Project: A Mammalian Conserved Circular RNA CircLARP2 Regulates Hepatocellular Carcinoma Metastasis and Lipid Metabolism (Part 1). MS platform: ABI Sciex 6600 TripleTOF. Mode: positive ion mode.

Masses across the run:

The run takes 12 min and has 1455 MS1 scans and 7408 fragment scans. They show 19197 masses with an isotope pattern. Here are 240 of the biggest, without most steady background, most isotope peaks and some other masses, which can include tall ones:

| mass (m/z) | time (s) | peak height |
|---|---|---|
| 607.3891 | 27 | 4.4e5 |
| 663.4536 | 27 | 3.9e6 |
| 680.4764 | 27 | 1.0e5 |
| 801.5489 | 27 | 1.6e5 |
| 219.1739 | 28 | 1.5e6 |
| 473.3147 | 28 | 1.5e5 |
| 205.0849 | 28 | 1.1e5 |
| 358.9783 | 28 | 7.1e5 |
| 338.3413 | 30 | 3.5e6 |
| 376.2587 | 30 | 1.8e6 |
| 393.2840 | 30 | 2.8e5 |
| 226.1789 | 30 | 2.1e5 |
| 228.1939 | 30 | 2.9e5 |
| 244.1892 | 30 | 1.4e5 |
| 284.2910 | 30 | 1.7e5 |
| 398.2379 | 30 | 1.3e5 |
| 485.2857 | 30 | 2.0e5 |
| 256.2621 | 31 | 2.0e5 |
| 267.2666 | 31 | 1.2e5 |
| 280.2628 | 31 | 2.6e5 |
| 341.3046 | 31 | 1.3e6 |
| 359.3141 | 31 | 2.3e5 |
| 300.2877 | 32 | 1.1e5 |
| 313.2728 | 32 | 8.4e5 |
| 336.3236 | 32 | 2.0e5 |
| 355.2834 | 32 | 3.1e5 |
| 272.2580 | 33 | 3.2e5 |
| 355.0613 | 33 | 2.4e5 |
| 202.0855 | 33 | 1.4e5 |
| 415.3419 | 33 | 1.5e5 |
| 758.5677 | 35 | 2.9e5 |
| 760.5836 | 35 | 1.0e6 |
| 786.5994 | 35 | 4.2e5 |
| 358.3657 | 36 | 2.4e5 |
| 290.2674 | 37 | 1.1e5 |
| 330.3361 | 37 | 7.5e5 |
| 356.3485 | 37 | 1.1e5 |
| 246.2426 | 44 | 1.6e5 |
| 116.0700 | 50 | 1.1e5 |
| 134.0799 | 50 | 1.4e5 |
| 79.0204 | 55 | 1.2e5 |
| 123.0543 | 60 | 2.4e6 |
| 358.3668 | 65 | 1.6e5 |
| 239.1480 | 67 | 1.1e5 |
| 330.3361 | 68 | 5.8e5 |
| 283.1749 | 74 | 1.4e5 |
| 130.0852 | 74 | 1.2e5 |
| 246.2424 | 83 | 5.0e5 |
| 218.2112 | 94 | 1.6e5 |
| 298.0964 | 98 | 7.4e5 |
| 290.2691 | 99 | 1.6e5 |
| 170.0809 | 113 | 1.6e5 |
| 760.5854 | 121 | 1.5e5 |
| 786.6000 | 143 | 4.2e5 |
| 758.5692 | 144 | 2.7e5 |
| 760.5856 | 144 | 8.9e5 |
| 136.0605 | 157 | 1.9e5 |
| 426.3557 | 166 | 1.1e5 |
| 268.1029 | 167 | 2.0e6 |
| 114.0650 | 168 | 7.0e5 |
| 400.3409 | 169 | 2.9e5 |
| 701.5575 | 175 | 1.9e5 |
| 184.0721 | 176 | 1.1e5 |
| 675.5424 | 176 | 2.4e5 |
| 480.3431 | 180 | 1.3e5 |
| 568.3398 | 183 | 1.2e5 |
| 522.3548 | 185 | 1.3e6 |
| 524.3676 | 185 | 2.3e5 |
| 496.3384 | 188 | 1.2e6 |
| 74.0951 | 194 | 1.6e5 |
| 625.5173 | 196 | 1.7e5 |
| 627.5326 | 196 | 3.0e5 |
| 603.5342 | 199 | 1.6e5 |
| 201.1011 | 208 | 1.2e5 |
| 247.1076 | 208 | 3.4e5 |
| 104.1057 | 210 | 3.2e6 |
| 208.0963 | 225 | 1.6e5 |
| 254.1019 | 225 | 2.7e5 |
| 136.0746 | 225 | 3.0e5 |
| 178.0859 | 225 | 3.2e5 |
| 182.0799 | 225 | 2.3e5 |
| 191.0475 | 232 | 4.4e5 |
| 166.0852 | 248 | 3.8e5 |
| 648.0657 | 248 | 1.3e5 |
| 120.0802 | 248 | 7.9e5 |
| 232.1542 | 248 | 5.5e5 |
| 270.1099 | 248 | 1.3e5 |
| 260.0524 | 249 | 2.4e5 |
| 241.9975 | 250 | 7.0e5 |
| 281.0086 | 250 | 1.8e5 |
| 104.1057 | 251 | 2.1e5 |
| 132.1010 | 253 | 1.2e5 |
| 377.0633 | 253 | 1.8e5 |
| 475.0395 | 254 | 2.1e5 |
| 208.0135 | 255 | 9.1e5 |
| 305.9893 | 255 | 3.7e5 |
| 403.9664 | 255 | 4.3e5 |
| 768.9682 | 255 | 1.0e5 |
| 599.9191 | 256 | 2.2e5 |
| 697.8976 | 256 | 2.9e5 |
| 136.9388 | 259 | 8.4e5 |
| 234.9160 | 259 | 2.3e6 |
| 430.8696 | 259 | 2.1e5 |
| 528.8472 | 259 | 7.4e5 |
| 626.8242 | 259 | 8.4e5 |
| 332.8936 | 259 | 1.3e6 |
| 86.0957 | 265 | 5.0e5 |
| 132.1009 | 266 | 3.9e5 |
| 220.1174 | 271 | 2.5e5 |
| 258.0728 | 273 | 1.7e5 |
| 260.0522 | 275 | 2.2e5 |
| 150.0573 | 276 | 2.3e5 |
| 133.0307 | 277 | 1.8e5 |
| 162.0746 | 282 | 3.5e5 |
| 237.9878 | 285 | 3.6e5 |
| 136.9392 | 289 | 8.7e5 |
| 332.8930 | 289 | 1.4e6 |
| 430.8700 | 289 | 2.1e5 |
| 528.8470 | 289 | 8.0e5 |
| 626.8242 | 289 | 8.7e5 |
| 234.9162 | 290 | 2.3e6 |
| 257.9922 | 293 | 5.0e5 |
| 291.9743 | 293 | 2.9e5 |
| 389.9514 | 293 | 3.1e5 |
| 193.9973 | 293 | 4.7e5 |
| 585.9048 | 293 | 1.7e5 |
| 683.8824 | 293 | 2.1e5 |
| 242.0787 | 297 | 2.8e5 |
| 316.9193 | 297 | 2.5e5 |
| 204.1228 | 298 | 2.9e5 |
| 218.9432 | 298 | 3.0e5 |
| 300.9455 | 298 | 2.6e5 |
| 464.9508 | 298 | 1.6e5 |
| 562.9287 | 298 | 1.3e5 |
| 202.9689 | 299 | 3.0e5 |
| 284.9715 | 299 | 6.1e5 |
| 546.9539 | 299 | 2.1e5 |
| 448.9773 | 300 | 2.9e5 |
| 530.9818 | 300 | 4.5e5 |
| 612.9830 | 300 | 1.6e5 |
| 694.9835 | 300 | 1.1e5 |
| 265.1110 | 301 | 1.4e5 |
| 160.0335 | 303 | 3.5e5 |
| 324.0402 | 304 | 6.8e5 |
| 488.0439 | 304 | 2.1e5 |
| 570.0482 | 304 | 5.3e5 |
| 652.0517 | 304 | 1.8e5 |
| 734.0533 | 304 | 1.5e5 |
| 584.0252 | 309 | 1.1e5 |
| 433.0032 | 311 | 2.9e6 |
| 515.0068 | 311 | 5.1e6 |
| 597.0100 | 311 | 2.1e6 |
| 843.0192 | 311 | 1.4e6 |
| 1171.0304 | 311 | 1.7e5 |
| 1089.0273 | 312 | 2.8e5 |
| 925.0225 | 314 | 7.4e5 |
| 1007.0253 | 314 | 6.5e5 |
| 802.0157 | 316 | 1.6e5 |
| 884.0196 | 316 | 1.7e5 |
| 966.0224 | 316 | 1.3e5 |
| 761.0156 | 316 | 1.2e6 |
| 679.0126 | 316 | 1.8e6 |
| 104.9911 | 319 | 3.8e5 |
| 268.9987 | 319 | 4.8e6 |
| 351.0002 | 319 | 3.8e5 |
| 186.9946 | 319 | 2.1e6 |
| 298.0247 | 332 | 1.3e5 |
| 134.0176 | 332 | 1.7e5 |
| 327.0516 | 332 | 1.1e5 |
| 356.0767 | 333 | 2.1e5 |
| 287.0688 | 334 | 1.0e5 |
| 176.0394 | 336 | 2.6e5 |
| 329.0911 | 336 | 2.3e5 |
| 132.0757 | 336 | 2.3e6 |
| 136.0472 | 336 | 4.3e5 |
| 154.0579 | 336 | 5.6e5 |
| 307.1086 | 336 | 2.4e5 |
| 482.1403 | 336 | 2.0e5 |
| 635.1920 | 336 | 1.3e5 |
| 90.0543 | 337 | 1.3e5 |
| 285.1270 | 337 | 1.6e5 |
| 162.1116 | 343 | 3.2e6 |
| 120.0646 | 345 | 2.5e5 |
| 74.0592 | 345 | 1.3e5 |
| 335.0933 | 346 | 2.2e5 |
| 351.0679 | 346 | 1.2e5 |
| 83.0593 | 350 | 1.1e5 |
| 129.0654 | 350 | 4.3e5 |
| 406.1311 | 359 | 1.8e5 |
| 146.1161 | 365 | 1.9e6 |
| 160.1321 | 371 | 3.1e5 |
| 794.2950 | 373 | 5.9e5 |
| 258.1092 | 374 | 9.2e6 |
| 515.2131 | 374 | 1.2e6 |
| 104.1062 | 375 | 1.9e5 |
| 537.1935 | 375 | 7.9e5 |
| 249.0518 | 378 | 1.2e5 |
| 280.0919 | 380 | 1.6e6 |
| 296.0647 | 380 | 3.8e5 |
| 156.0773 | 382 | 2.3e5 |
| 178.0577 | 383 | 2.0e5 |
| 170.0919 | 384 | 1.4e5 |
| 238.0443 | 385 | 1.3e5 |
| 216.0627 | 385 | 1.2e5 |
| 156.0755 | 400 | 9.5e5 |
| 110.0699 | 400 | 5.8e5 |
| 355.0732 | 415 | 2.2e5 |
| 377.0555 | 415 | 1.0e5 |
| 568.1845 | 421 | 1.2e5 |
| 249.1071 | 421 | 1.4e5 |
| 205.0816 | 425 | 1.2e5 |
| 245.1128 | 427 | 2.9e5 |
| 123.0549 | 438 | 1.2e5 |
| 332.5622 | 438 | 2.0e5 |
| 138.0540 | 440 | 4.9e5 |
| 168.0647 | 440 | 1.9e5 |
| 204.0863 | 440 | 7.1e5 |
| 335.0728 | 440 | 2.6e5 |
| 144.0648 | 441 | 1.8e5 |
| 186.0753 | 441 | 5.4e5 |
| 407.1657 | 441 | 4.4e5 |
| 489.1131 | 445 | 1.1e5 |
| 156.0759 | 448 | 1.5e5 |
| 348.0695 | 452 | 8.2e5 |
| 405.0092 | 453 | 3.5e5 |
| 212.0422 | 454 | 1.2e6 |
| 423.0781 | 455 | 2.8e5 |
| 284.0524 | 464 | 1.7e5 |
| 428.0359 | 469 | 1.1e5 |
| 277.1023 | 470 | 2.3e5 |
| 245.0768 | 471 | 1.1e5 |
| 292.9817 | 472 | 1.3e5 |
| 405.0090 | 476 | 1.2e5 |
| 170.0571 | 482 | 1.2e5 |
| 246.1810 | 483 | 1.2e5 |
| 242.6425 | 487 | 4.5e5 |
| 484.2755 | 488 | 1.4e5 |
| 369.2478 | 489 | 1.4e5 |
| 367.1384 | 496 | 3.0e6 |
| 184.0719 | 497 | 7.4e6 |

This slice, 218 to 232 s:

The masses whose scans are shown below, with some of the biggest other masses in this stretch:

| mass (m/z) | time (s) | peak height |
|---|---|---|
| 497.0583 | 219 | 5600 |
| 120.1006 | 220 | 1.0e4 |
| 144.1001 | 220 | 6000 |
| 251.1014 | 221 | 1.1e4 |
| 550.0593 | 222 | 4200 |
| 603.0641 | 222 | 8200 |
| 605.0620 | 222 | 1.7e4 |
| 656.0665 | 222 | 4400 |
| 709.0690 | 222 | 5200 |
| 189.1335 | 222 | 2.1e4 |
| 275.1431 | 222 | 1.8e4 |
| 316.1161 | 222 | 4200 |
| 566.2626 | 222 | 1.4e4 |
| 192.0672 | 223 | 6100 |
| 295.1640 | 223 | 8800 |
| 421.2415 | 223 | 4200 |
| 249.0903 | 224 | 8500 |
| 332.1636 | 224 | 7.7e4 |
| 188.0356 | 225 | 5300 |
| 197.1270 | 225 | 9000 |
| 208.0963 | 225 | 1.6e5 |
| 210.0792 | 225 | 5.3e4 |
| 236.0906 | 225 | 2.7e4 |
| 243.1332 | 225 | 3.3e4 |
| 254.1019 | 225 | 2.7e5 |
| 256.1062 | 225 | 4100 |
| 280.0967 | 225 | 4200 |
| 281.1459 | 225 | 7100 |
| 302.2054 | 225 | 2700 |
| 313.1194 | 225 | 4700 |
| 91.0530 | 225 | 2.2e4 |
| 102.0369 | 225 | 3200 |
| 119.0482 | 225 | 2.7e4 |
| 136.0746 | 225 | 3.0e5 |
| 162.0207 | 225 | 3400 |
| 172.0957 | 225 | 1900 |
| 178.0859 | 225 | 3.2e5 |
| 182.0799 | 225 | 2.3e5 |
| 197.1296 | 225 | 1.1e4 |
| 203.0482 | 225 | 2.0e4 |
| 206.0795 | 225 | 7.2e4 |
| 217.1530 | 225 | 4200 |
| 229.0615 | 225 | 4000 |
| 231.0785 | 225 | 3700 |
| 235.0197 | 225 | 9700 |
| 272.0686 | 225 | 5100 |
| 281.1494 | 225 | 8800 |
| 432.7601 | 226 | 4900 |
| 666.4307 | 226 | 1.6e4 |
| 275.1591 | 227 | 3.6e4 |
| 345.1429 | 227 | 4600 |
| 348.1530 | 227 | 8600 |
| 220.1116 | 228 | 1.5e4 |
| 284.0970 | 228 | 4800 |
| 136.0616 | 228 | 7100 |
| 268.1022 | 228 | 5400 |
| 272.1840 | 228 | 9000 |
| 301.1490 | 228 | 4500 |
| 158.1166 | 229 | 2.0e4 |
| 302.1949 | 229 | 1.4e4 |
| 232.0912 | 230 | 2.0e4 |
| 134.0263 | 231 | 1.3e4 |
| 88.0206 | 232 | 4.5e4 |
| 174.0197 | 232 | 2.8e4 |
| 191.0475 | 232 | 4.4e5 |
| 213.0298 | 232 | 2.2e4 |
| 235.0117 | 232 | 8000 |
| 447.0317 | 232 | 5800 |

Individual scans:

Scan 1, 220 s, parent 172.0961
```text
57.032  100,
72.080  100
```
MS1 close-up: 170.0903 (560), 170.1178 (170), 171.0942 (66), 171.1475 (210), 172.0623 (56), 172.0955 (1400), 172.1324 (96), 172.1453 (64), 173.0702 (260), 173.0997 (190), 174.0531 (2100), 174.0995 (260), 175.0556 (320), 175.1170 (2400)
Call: The ion is C8H14NO3+. Another ion of the same compound would help confirm this. Confidence 0.98.

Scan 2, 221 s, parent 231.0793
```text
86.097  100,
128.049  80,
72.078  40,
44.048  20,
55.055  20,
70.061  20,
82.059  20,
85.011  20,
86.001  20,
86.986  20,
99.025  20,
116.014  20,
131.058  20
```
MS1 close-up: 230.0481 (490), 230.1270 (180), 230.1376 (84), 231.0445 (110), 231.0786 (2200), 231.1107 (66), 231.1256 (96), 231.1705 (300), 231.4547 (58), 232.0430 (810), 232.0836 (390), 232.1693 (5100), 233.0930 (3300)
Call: By mass alone: 86.097 C5H12N+, 55.055 C4H7+. Often a marker: 86.097 (leucine or isoleucine immonium); isomers are possible. No formula scored well. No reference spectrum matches.

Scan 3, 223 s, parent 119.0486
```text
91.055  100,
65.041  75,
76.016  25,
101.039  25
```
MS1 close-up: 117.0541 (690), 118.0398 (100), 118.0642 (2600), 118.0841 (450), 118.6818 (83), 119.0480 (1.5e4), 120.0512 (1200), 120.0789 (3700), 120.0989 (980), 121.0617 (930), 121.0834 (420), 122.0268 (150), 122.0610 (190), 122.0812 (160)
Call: The ion is C8H7O+. May be an in-source fragment. Confidence 1.00.

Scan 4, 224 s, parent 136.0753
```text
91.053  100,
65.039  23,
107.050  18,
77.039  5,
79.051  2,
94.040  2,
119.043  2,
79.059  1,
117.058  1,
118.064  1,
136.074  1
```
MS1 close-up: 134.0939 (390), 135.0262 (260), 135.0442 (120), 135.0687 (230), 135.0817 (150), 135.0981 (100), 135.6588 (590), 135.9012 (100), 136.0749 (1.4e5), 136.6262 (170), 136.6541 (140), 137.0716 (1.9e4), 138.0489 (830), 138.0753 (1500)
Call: Assigned ions: 107.050 C7H7O+, 91.053 C7H7+, 77.039 C6H5+, 65.039 C5H5+. The ion is C8H10NO+. Confidence 1.00.

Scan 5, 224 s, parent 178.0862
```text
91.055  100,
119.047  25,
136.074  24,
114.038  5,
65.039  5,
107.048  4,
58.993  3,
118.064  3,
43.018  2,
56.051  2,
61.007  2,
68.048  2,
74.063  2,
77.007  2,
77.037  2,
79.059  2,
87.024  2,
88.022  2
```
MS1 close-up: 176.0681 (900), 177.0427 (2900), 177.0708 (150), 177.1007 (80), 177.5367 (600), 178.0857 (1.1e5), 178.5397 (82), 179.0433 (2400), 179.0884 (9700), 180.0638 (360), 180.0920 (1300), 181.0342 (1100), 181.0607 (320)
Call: The ion is C10H12NO2+. This scan alone may not settle the call. Confidence 0.97.

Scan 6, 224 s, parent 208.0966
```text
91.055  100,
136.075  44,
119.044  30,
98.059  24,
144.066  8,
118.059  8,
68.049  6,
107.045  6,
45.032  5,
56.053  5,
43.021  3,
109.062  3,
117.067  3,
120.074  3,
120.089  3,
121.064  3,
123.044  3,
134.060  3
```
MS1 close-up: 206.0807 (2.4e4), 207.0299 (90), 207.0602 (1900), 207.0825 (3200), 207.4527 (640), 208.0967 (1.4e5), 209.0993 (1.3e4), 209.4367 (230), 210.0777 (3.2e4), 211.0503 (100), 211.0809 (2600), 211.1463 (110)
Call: The ion is C11H14NO3+. Confidence 0.99.

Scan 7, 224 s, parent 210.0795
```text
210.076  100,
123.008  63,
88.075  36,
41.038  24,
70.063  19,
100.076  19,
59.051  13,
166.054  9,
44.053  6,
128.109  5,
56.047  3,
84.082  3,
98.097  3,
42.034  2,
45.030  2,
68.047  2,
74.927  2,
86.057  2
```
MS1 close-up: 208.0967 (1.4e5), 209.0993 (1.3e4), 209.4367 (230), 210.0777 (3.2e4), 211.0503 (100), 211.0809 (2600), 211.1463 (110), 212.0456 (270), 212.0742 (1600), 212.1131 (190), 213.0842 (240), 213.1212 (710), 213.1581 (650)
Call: By mass alone: 98.097 C6H12N+, 88.075 C4H10NO+, 84.082 C5H10N+, 41.038 C3H5+. No formula scored well. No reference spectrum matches.

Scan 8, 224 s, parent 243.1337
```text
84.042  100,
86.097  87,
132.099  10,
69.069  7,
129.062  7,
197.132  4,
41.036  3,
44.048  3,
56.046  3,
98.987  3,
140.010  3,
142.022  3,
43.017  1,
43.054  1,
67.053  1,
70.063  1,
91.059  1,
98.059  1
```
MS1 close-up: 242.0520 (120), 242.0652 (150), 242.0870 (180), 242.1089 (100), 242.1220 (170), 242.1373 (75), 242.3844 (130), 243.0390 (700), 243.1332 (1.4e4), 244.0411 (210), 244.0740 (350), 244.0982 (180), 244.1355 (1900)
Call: Ion formula probably C11H19N2O4+. This scan alone may not settle the call.

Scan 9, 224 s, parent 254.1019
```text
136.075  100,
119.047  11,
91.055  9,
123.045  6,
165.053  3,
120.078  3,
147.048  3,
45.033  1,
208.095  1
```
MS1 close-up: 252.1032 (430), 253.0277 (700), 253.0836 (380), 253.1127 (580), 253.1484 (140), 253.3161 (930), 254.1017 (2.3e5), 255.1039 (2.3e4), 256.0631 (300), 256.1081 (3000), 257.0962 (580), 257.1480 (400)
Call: Assigned ions: 136.075 C8H10NO+, 91.055 C7H7+. [M+H]+ of C12H15NO5; best candidate, uncertain: N-Lactoyl-tyrosine (N-Lac-Tyr), CC(O)C(=O)NC(Cc1ccc(O)cc1)C(=O)O. Confidence 0.67.
Possible structures for C12H15NO5 [M+H]+ (probability): N-Lactoyl-tyrosine (N-Lac-Tyr), CC(O)C(=O)NC(Cc1ccc(O)cc1)C(=O)O, p=0.67 | something else, p=0.33

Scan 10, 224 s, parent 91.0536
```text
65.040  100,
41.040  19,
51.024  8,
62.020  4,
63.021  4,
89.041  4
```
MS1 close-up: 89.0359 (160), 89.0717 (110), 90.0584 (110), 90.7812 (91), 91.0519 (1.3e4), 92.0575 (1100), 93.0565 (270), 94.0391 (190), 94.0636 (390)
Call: Comes out with scan 4, whose fragments include this mass, so it may be a piece formed before the scan. From this scan alone: The ion is C7H7+. May be an in-source fragment. Some main peaks are unassigned, so the spectrum may be mixed.

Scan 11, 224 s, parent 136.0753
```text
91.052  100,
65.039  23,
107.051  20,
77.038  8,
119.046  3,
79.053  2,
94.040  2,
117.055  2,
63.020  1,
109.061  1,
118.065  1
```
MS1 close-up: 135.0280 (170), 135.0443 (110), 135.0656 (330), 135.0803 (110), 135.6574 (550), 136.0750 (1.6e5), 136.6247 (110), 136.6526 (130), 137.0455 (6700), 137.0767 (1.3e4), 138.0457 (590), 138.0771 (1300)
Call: Comes out with scan 9, whose fragments include this mass, so it may be a piece formed before the scan. From this scan alone: The ion is C8H10NO+. This scan alone may not settle the call. Some main peaks are unassigned, so the spectrum may be mixed.

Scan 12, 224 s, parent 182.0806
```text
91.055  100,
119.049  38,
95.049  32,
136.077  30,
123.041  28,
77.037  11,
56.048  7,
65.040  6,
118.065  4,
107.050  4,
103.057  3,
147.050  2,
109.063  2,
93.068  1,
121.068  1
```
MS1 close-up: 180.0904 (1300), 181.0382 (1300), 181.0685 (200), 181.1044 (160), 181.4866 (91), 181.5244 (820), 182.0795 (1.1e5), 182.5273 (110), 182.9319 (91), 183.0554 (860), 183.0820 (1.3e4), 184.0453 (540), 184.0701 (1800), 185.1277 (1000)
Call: [M+H]+ of Tyrosine (C9H11NO3); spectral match. NC(Cc1ccc(O)cc1)C(=O)O Regioisomers cannot be ruled out by MS2.

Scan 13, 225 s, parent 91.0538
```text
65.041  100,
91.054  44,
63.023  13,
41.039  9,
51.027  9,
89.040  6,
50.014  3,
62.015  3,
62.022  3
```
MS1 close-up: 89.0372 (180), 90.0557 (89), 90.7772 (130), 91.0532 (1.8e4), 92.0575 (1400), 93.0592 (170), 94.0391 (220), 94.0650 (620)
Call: Comes out with scan 4, whose fragments include this mass, so it may be a piece formed before the scan. Without that clue: Neutral losses: C2H4 to 63.023. Ion formula probably C7H7+. May be an in-source fragment. Some main peaks are unassigned, so the spectrum may be mixed.

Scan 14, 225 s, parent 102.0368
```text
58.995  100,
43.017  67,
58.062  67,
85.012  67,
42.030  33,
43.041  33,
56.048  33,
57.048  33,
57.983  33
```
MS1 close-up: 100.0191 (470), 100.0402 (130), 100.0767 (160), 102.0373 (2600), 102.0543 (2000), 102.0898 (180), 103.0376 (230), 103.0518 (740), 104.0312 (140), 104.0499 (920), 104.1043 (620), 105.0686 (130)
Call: Ion formula probably C4H8NS+. May be an in-source fragment. Some main peaks are unassigned, so the spectrum may be mixed.

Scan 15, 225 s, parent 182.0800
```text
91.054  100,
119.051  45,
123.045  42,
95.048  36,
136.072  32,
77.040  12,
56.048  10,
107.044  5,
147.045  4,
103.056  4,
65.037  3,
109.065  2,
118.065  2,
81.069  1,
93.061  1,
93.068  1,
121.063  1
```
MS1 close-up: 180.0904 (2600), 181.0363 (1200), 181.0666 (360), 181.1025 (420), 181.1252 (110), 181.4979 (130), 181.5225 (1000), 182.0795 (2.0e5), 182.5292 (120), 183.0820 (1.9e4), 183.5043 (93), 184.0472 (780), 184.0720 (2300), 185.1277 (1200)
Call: The ion is C9H12NO3+. Another ion of the same compound would help confirm this.

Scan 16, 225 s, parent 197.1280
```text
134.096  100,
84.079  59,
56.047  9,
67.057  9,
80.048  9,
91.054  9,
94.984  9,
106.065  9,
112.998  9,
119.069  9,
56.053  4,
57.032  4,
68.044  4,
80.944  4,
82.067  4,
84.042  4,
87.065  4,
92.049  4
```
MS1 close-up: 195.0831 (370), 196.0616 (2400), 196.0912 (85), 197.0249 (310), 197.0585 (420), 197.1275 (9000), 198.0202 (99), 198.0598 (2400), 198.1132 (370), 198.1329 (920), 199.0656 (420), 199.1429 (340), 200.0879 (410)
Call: Ion formula probably C10H17N2O2+. May be an in-source fragment. Confidence 0.90.

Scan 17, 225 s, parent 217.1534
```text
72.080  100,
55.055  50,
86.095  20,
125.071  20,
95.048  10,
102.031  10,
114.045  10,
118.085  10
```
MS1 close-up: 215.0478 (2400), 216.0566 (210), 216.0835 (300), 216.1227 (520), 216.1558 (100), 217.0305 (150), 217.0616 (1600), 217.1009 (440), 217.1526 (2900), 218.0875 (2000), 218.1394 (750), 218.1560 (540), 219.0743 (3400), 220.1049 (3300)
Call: C10H21N2O3+; most likely C10H20N2O3 as [M+H]+. No structure assigned. Confidence 0.94.
Possible structures for C10H20N2O3 [M+H]+ (probability): Valylvaline, CC(C)C(N)C(=O)NC(C(=O)O)C(C)C, p=0.20 | something else, p=0.80

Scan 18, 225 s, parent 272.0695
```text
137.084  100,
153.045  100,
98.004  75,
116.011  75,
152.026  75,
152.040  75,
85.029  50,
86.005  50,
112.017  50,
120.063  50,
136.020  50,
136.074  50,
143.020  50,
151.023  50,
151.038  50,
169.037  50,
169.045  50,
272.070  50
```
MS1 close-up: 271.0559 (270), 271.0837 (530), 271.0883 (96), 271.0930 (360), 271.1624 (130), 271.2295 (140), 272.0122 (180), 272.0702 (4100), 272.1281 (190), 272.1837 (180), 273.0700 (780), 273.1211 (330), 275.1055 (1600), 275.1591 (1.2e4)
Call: By mass alone: 85.029 C4H5O2+. No formula scored well. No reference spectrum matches.

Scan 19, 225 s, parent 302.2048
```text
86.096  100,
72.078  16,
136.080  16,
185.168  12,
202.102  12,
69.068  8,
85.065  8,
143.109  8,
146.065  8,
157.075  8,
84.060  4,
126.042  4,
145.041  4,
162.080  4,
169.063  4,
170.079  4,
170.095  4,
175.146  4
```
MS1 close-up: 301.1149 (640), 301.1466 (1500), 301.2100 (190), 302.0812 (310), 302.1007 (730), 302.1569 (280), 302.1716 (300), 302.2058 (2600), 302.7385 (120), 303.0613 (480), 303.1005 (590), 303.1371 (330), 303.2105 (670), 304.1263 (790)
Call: By mass alone: 86.096 C5H12N+, 69.068 C5H9+. Often a marker: 86.096 (leucine or isoleucine immonium); isomers are possible. No formula scored well. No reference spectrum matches.

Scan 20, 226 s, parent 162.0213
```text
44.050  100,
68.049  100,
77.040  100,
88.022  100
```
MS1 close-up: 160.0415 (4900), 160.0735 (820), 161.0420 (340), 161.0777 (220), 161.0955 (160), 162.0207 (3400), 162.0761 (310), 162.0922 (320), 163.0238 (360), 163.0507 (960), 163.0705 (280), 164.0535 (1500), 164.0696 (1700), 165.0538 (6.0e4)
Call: Neutral losses: C2H2O3 to 88.022. Ion formula probably C5H8NO3S+. May be an in-source fragment. Confidence 0.70.

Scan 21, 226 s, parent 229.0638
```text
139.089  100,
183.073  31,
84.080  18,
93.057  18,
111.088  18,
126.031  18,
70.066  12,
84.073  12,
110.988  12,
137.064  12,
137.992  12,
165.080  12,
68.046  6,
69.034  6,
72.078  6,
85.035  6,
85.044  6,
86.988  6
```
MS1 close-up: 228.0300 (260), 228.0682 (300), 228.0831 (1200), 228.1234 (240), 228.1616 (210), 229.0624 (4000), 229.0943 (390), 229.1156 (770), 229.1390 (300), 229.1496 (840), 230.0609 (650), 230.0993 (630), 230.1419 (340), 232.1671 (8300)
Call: By mass alone: 84.080 C5H10N+, 70.066 C4H8N+, 69.034 C4H5O+. Often a marker: 84.080 (lysine or pipecolate immonium); isomers are possible. No formula scored well. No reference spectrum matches.

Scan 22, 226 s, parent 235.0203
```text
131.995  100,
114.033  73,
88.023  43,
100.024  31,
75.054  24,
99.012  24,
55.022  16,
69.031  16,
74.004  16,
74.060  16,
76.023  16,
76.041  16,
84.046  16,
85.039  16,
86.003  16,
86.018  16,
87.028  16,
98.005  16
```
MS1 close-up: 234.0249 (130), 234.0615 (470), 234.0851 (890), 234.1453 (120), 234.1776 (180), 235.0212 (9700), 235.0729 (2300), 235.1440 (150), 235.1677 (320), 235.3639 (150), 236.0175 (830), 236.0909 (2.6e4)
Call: By mass alone: 85.039 C3H5N2O+, 75.054 C2H7N2O+. No formula scored well. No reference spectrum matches.

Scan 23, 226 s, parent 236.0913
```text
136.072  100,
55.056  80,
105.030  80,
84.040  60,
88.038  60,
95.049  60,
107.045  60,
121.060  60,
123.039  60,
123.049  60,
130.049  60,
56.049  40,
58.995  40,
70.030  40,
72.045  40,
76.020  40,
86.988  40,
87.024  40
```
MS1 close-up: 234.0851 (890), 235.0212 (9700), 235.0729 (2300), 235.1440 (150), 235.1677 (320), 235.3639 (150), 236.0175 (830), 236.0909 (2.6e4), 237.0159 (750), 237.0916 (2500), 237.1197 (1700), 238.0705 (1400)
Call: Peaks explained: 130.049 C5H8NO3+, 95.049 C6H7O+, 88.038 C3H6NO2+, 56.049 C3H6N+. Ion formula probably C12H14NO4+. Some main peaks are unassigned, so the spectrum may be mixed.

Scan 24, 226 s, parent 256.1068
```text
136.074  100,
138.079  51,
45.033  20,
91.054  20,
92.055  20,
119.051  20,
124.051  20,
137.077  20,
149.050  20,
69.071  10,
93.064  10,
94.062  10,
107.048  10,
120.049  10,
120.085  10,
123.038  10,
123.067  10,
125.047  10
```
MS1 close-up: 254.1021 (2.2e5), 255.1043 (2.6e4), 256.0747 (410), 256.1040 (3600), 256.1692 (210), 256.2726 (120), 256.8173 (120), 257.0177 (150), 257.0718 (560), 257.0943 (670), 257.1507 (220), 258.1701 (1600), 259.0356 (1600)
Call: By mass alone: 69.071 C5H9+, 45.033 C2H5O+. No formula scored well. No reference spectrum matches.

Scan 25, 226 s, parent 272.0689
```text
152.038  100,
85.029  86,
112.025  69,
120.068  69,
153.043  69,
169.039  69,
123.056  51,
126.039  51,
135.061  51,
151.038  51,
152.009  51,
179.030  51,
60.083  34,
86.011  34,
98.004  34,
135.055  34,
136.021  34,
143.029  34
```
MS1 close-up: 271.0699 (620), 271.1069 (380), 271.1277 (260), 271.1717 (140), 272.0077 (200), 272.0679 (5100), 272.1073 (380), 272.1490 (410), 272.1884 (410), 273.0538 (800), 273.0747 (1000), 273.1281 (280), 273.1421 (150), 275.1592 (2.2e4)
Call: By mass alone: 85.029 C4H5O2+. No formula scored well. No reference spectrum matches.

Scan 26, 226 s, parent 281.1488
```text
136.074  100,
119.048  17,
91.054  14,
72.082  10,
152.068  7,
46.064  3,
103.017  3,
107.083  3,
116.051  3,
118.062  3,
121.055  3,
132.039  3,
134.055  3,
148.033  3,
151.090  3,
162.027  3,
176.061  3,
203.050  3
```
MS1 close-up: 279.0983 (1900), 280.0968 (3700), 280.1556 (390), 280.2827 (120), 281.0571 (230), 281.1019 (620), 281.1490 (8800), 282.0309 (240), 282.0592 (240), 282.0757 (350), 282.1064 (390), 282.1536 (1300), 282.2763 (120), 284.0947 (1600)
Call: Tyrosyl-Valine, CC(C)C(NC(=O)C(N)Cc1ccc(O)cc1)C(=O)O or a close isomer (C14H20N2O4, [M+H]+). Confidence 0.96.

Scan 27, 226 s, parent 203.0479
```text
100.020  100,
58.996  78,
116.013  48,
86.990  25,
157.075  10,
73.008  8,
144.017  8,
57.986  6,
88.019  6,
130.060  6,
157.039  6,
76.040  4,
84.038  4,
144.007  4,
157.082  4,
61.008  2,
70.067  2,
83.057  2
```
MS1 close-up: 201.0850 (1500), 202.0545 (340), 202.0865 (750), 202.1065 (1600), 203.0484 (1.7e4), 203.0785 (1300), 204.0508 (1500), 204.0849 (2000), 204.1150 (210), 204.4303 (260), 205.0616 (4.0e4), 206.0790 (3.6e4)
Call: C7H11N2O3S+; most likely C7H10N2O3S as [M+H]+. No structure assigned. Confidence 0.73. Likely class: Carboxylic acids and derivatives.
Possible structures for C7H10N2O3S [M+H]+ (probability): CC1=NC(C(=O)NCC(=O)O)CS1 (in silico), p=0.19 | something else, p=0.81

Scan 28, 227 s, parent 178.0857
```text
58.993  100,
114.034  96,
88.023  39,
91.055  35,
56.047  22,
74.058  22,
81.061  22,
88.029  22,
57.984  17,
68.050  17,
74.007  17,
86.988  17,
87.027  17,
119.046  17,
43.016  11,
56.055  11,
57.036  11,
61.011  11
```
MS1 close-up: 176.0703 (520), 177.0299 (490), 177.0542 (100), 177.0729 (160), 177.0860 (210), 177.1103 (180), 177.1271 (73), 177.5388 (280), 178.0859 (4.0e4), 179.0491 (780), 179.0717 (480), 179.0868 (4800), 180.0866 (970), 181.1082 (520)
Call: The ion is C10H12NO2+. This scan alone may not settle the call. Some main peaks are unassigned, so the spectrum may be mixed.

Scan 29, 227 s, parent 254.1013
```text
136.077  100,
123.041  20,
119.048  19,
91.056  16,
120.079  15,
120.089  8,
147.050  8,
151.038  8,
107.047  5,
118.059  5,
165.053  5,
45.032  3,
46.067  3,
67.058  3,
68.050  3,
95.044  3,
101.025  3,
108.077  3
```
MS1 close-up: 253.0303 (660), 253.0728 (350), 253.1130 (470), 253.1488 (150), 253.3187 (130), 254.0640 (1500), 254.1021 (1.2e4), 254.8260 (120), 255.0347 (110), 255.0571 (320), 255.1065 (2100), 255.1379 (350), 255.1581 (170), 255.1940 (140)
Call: Ion formula probably C12H16NO5+. Another ion of the same compound would help confirm this. Some main peaks are unassigned, so the spectrum may be mixed.

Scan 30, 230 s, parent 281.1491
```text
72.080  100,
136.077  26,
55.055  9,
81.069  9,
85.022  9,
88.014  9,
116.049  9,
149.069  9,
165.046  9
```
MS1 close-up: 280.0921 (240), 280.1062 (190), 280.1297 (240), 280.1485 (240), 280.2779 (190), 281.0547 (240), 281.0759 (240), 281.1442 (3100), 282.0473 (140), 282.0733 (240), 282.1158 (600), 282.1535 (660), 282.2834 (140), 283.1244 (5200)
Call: Fragment formulas: 81.069 C6H9+, 72.080 C4H10N+, 55.055 C4H7+. Likely Val-Tyr, CC(C)C(N)C(=O)NC(Cc1ccc(O)cc1)C(=O)O or a close isomer (C14H20N2O4, [M+H]+). Confidence 0.83. Likely class: Carboxylic acids and derivatives.

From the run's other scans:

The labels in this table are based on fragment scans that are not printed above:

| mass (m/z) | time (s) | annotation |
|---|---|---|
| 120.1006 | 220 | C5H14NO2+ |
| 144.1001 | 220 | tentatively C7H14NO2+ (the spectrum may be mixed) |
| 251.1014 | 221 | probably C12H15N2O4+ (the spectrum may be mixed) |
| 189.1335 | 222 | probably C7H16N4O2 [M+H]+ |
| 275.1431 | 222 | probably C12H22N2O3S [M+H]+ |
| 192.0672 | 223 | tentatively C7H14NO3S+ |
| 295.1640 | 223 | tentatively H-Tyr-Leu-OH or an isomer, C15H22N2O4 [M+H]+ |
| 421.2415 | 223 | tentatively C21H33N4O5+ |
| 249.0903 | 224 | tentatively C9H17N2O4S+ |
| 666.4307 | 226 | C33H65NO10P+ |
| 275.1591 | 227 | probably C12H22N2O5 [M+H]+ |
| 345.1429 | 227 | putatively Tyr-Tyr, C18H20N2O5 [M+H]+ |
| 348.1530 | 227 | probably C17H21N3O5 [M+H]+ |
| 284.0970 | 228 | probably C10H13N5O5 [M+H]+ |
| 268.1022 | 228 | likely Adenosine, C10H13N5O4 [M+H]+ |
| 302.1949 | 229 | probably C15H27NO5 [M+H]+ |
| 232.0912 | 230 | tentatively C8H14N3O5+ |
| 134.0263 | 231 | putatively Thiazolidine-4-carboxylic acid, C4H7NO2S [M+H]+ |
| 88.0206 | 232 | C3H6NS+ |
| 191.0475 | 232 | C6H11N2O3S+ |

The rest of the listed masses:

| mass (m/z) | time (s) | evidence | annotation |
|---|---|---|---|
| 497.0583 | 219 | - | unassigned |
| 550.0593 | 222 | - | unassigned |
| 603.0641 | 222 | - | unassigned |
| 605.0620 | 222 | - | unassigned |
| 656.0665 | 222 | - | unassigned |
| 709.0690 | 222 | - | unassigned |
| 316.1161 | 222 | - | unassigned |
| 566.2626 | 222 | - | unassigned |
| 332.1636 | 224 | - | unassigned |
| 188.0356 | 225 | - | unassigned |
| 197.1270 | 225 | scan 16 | tentatively C10H17N2O2+ |
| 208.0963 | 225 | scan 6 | C11H14NO3+ |
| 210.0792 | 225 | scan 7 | unassigned |
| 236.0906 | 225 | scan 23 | tentatively C12H14NO4+ (the spectrum may be mixed) |
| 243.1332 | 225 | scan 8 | tentatively C11H19N2O4+ |
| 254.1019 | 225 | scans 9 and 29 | tentatively N-Lactoyl-tyrosine (N-Lac-Tyr), C12H15NO5 [M+H]+ |
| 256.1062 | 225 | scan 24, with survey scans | probably an isotope peak of 254.1019 |
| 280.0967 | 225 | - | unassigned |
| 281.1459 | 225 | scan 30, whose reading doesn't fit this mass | unassigned |
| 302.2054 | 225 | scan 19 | unassigned |
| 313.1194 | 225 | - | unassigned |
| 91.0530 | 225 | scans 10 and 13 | probably C7H7+ (the spectrum may be mixed) |
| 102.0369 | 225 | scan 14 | tentatively C4H8NS+ (the spectrum may be mixed) |
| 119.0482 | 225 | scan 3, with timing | C8H7O+, probably an in-source fragment of the molecule that gives 182.0799 (putatively Tyrosine) |
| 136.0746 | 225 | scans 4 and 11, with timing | C8H10NO+, probably an in-source fragment of the molecule that gives 254.1019 (tentatively N-Lactoyl-tyrosine (N-Lac-Tyr)) |
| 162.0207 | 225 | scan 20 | tentatively C5H8NO3S+ |
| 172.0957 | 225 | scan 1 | probably C8H14NO3+ |
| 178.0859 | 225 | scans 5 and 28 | probably C10H12NO2+ |
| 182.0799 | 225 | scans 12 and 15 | putatively Tyrosine, C9H11NO3 [M+H]+ |
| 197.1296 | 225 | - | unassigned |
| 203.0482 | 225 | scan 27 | probably C7H10N2O3S [M+H]+ |
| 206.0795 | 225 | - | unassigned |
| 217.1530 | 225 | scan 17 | probably C10H20N2O3 [M+H]+ |
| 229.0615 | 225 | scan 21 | unassigned |
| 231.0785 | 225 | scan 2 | unassigned |
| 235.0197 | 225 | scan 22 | unassigned |
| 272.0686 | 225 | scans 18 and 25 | unassigned |
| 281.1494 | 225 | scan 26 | Tyrosyl-Valine or an isomer, C14H20N2O4 [M+H]+ |
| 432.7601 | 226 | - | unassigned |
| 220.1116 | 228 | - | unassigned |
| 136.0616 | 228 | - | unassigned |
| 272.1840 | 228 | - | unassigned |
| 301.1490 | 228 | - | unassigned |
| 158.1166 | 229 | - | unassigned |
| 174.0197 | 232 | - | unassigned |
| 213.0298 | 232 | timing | probably [M+Na]+ of the molecule that gives 191.0475 (C6H10N2O3S) |
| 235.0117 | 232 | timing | probably [M+2Na-H]+ of the molecule that gives 191.0475 (C6H10N2O3S) |
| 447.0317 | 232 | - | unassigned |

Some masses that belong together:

- At 225 s, 2 masses probably come from one molecule, tentatively N-Lactoyl-tyrosine (N-Lac-Tyr) (C12H15NO5): 254.1019 [M+H]+ and 136.0746 fragment.
- At 225 s, 2 masses probably come from one molecule, putatively Tyrosine (C9H11NO3): 182.0799 [M+H]+ and 119.0482 fragment.
- At 232 s, 3 masses probably come from one molecule, C6H10N2O3S: 191.0475 [M+H]+, 213.0298 [M+Na]+ and 235.0117 [M+2Na-H]+.